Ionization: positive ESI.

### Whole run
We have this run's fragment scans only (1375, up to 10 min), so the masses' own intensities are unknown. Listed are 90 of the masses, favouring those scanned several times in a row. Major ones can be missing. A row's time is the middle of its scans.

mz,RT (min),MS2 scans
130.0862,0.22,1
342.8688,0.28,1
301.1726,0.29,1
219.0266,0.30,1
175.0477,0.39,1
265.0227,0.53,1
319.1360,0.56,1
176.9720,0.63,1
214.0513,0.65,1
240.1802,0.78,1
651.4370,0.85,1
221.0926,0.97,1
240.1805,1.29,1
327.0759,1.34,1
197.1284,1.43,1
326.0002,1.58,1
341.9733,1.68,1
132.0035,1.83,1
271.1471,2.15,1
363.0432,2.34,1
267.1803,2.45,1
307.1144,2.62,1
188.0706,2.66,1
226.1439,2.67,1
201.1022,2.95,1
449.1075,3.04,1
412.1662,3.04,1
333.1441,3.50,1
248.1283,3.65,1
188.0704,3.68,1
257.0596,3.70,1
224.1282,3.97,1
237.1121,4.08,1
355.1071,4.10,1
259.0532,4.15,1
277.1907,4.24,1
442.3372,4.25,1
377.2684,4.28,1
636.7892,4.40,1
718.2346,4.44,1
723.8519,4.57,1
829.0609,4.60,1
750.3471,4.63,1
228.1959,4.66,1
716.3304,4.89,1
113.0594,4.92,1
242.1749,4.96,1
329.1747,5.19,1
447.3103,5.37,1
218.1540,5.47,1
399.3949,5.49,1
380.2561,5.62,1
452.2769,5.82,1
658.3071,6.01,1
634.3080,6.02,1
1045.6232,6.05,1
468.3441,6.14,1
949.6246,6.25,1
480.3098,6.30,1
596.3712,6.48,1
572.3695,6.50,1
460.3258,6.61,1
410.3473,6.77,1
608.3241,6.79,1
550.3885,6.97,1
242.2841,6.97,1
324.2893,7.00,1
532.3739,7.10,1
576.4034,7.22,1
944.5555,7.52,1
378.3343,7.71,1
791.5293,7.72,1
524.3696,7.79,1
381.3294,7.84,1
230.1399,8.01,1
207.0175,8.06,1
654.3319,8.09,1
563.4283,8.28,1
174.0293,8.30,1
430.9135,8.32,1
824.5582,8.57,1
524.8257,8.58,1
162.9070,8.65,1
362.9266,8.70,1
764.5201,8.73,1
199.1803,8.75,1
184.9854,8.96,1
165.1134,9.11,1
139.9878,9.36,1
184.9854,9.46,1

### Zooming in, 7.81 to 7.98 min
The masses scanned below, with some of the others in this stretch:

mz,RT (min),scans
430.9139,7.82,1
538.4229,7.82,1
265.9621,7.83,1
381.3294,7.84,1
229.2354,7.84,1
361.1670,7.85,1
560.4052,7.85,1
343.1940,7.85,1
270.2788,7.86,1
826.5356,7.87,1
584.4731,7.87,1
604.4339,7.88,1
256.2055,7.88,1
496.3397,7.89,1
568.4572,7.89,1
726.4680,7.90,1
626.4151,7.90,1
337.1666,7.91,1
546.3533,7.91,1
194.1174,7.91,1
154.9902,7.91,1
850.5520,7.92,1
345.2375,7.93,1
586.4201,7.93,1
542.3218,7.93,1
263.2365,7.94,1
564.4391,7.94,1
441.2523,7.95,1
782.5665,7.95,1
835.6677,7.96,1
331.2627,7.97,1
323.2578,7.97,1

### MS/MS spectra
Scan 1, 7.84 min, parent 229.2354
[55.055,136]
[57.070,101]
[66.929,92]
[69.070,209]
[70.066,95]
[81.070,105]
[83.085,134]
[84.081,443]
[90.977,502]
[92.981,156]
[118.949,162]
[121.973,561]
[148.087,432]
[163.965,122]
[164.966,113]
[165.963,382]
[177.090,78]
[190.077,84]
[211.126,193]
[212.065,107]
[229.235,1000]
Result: The ion is C14H30NO+. What was isolated is the M+1 isotope of that ion.

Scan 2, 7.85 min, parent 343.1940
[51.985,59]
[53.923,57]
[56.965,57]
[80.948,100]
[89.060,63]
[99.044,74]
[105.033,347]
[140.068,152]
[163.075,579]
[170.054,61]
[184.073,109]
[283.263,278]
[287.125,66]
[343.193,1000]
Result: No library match. No formula scored well. Fragments with one fitting formula: 99.044 C5H7O2+, 89.060 C4H9O2+.

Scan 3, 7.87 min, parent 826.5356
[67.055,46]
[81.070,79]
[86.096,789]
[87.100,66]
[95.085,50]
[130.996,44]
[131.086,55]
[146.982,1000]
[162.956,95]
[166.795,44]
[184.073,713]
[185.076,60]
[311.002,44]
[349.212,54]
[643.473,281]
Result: C46H78NNaO8P+; most likely C46H78NO8P as [M+Na]+. No structure assigned. Likely class: Glycerophospholipids. This scan alone may not settle the call.
Peak assignments: m/z 146.982 C2H5NaO4P+ | m/z 131.086 C10H11+ | m/z 95.085 C7H11+ | m/z 86.096 C5H12N+ | m/z 81.070 C6H9+ | m/z 67.055 C5H7+

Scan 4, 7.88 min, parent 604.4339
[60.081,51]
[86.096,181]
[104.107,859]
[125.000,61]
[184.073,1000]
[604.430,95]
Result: Lipid: LPC 24:2 (C32H62NO7P, [M+H]+).
Peak assignments: m/z 604.430 C32H63NO7P+ precursor | m/z 184.073 C5H15NO4P+ | m/z 125.000 C2H6O4P+ | m/z 104.107 C5H14NO+ | m/z 86.096 C5H12N+ | m/z 60.081 C3H10N+

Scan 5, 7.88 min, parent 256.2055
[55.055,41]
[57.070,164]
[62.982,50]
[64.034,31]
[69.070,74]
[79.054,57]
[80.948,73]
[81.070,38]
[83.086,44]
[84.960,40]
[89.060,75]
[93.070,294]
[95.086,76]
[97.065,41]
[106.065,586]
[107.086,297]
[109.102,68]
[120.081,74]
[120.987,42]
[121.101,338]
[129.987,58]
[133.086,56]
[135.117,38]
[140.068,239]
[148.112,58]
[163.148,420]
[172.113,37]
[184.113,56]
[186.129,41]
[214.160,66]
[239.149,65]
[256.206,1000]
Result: C18H26N+; most likely C18H25N as [M+H]+. No structure assigned.
Peak assignments: m/z 256.206 C18H26N+ precursor | m/z 214.160 C15H20N+ loss of C3H6 | m/z 184.113 C13H14N+ loss of C5H12 | m/z 172.113 C12H14N+ loss of C6H12 | m/z 163.148 C12H19+ loss of C6H7N | m/z 148.112 C10H14N+ loss of C8H12 | m/z 135.117 C10H15+ loss of C8H11N | m/z 121.101 C9H13+ loss of C9H13N | m/z 120.081 C8H10N+ loss of C10H16 | m/z 109.102 C8H13+ loss of C10H13N | m/z 107.086 C8H11+ loss of C10H15N | m/z 106.065 C7H8N+ loss of C11H18 | m/z 95.086 C7H11+ loss of C11H15N | m/z 93.070 C7H9+ loss of C11H17N | m/z 83.086 C6H11+ loss of C12H15N | m/z 81.070 C6H9+ loss of C12H17N | m/z 79.054 C6H7+ loss of C12H19N | m/z 69.070 C5H9+ loss of C13H17N | m/z 57.070 C4H9+ loss of C14H17N | m/z 55.055 C4H7+
Ranked candidates for C18H25N [M+H]+: 3,5-diethyl-1-phenyl-2-propyl-2H-pyridine, CCCC1C(CC)=CC(CC)=CN1c1ccccc1, p=0.29 | not listed, p=0.71

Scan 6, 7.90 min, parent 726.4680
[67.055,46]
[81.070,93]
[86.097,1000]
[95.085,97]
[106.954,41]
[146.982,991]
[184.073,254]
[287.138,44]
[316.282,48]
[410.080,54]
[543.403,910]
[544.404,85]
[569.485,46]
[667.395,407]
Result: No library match. Candidate ion formulas, none certain: C37H70NNaO9P+ 0.45. Precursor loses C3H9N to 667.395. Fragments with one fitting formula: 95.085 C7H11+, 86.097 C5H12N+, 81.070 C6H9+.

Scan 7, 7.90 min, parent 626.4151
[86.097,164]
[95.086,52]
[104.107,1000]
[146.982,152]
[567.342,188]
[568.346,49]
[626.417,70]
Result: Appears at about the same time as scan 4, and together they fit one molecule, C32H62NO7P, as [M+H]+ there and [M+Na]+ here. A weak lead: LPC 24:2, C32H62NO7P, [M+Na]+.
Peak assignments: m/z 626.417 C32H62NNaO7P+ precursor | m/z 567.342 C29H53NaO7P+ loss of C3H9N | m/z 146.982 C2H5NaO4P+ | m/z 104.107 C5H14NO+ | m/z 95.086 C7H11+ | m/z 86.097 C5H12N+

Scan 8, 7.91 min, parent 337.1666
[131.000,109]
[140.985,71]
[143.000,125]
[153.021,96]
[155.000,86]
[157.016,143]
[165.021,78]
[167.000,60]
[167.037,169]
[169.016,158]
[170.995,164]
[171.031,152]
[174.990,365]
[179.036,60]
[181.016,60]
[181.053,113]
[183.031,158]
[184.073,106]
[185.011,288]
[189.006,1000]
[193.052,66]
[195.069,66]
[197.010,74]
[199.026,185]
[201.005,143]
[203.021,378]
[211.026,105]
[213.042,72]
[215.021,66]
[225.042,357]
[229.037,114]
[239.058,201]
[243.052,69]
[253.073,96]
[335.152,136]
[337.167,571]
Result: Reads as metal adduct ion.

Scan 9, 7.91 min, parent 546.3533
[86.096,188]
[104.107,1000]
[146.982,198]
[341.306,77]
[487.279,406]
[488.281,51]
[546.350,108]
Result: C26H54NNaO7P+; most likely C26H54NO7P as [M+Na]+. No structure assigned. Likely class: Glycerophospholipids.
Peak assignments: m/z 546.350 C26H54NNaO7P+ precursor | m/z 487.279 C23H45NaO7P+ loss of C3H9N | m/z 341.306 C21H41O3+ | m/z 146.982 C2H5NaO4P+ | m/z 104.107 C5H14NO+ | m/z 86.096 C5H12N+

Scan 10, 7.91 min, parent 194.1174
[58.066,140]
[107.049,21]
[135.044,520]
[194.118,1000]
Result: Tentatively (4-carboxyphenyl)methyl-trimethylazanium, C[N+](C)(C)Cc1ccc(C(=O)O)cc1 (C11H16NO2, [M]+).
Peak assignments: m/z 194.118 C11H16NO2+ precursor | m/z 135.044 C8H7O2+ loss of C3H9N | m/z 107.049 C7H7O+ loss of C4H9NO | m/z 58.066 C3H8N+ loss of C8H8O2
Ranked candidates for C11H16NO2 [M]+: (4-carboxyphenyl)methyl-trimethylazanium, C[N+](C)(C)Cc1ccc(C(=O)O)cc1, p=0.58 | (3-carboxyphenyl)methyl-trimethylazanium, C[N+](C)(C)Cc1cccc(C(=O)O)c1, p=0.06 | not listed, p=0.36

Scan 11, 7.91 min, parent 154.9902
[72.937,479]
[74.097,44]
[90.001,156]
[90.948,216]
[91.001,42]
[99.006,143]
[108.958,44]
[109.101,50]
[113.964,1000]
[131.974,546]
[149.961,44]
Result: Reads as inorganic or metal-containing ion.

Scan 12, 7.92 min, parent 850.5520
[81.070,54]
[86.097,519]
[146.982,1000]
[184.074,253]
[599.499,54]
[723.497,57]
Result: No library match. No formula scored well. Fragments with one fitting formula: 86.097 C5H12N+, 81.070 C6H9+.

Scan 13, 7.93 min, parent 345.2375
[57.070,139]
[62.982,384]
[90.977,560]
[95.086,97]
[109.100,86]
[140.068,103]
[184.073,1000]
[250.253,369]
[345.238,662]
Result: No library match. No formula scored well. Fragments with one fitting formula: 95.086 C7H11+, 57.070 C4H9+.

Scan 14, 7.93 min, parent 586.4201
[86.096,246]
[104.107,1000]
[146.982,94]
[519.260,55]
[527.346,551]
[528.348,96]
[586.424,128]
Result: Likely the lipid LPC O-22:1 (C30H62NO6P, [M+Na]+).
Peak assignments: m/z 586.424 C30H62NNaO6P+ precursor | m/z 527.346 C27H53NaO6P+ loss of C3H9N | m/z 146.982 C2H5NaO4P+ | m/z 104.107 C5H14NO+ | m/z 86.096 C5H12N+

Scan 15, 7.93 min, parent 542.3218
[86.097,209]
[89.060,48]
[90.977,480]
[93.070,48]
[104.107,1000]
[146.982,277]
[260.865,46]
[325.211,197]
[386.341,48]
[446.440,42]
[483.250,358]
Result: C26H50NNaO7P+; most likely C26H50NO7P as [M+Na]+. No structure assigned. Likely class: Glycerophospholipids.
Peak assignments: m/z 483.250 C23H41NaO7P+ loss of C3H9N | m/z 386.341 C24H45NNaO+ loss of C2H5O6P | m/z 146.982 C2H5NaO4P+ | m/z 104.107 C5H14NO+ | m/z 93.070 C7H9+ | m/z 86.097 C5H12N+

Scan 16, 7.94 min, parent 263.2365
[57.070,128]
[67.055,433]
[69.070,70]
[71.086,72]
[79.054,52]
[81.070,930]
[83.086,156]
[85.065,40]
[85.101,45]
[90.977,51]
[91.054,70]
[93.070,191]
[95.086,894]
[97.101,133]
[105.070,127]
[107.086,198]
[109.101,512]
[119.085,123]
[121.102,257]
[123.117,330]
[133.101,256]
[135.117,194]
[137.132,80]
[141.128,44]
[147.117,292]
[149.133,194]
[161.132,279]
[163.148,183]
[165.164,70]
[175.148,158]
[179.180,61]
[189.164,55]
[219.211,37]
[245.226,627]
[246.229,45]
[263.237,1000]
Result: The ion is C18H31O+. Likely class: Fatty Acyls.
Peak assignments: m/z 263.237 C18H31O+ precursor | m/z 245.226 C18H29+ loss of H2O | m/z 219.211 C16H27+ loss of C2H4O | m/z 189.164 C14H21+ loss of C4H10O | m/z 179.180 C13H23+ loss of C5H8O | m/z 175.148 C13H19+ loss of C5H12O | m/z 165.164 C12H21+ loss of C6H10O | m/z 163.148 C12H19+ loss of C6H12O | m/z 161.132 C12H17+ loss of C6H14O | m/z 149.133 C11H17+ loss of C7H14O | m/z 147.117 C11H15+ loss of C7H16O | m/z 141.128 C9H17O+ loss of C9H14 | m/z 137.132 C10H17+ loss of C8H14O | m/z 135.117 C10H15+ loss of C8H16O | m/z 133.101 C10H13+ loss of C8H18O | m/z 123.117 C9H15+ loss of C9H16O | m/z 121.102 C9H13+ loss of C9H18O | m/z 119.085 C9H11+ loss of C9H20O | m/z 109.101 C8H13+ loss of C10H18O | m/z 107.086 C8H11+ loss of C10H20O | m/z 105.070 C8H9+ loss of C10H22O | m/z 97.101 C7H13+ loss of C11H18O | m/z 95.086 C7H11+ loss of C11H20O | m/z 93.070 C7H9+ loss of C11H22O | m/z 91.054 C7H7+ loss of C11H24O | m/z 85.101 C6H13+ loss of C12H18O | m/z 85.065 C5H9O+ loss of C13H22 | m/z 83.086 C6H11+ loss of C12H20O | m/z 81.070 C6H9+ loss of C12H22O | m/z 79.054 C6H7+ loss of C12H24O | m/z 71.086 C5H11+ loss of C13H20O | m/z 69.070 C5H9+ loss of C13H22O | m/z 67.055 C5H7+ loss of C13H24O | m/z 57.070 C4H9+

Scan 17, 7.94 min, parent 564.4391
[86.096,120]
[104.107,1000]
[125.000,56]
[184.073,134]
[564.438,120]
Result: Appears at about the same time as scan 14, and the two masses fit one molecule, C30H62NO6P, as [M+Na]+ there and [M+H]+ here. That would make the ion C30H63NO6P+.
Peak assignments: m/z 564.438 C30H63NO6P+ precursor | m/z 184.073 C5H15NO4P+ | m/z 125.000 C2H6O4P+ | m/z 104.107 C5H14NO+ | m/z 86.096 C5H12N+

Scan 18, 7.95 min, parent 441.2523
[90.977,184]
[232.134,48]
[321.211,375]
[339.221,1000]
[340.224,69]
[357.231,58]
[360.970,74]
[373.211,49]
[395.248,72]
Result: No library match. Candidate ion formulas, none certain: C21H37N4O4S+ 0.16.

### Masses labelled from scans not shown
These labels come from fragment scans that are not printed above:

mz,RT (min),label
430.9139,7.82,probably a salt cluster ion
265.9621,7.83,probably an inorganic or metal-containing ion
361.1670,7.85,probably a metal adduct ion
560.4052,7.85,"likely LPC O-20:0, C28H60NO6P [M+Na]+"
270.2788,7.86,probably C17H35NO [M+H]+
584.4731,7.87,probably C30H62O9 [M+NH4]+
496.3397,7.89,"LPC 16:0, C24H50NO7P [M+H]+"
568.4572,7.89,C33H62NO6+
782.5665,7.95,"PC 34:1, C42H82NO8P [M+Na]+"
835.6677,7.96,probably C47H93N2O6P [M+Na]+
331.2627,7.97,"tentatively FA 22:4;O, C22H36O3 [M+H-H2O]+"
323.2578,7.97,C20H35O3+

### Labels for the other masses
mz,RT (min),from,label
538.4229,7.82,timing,probably [M+H]+ of the molecule that gives 560.4052 (likely LPC O-20:0)
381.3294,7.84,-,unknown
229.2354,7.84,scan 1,perhaps an isotope peak of C14H30NO+
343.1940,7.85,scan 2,unknown
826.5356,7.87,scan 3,probably C46H78NO8P [M+Na]+
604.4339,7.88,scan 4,"LPC 24:2, C32H62NO7P [M+H]+"
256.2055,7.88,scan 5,probably C18H25N [M+H]+
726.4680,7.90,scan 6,unknown
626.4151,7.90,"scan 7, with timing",probably [M+Na]+ of the molecule that gives 604.4339 (LPC 24:2)
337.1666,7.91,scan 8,probably a metal adduct ion
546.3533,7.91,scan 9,probably C26H54NO7P [M+Na]+
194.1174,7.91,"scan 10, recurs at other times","tentatively (4-carboxyphenyl)methyl-trimethylazanium, C11H16NO2 [M]+, usually a lab contaminant (perhaps background, or a peak's tail)"
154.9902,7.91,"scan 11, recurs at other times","probably an inorganic or metal-containing ion (perhaps background, or a peak's tail)"
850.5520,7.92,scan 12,unknown
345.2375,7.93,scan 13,unknown
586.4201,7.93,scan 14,"likely LPC O-22:1, C30H62NO6P [M+Na]+"
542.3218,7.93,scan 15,probably C26H50NO7P [M+Na]+
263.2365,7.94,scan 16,C18H31O+
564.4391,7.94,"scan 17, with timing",probably [M+H]+ of the molecule that gives 586.4201 (likely LPC O-22:1)
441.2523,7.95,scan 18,unknown

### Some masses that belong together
- At 7.85 min, 2 masses probably come from one molecule, likely LPC O-20:0 (C28H60NO6P): 560.4052 [M+Na]+ and 538.4229 [M+H]+.
- At 7.88 min, 2 masses probably come from one molecule, LPC 24:2 (C32H62NO7P): 604.4339 [M+H]+ and 626.4151 [M+Na]+.
- At 7.93 min, 2 masses probably come from one molecule, likely LPC O-22:1 (C30H62NO6P): 586.4201 [M+Na]+ and 564.4391 [M+H]+.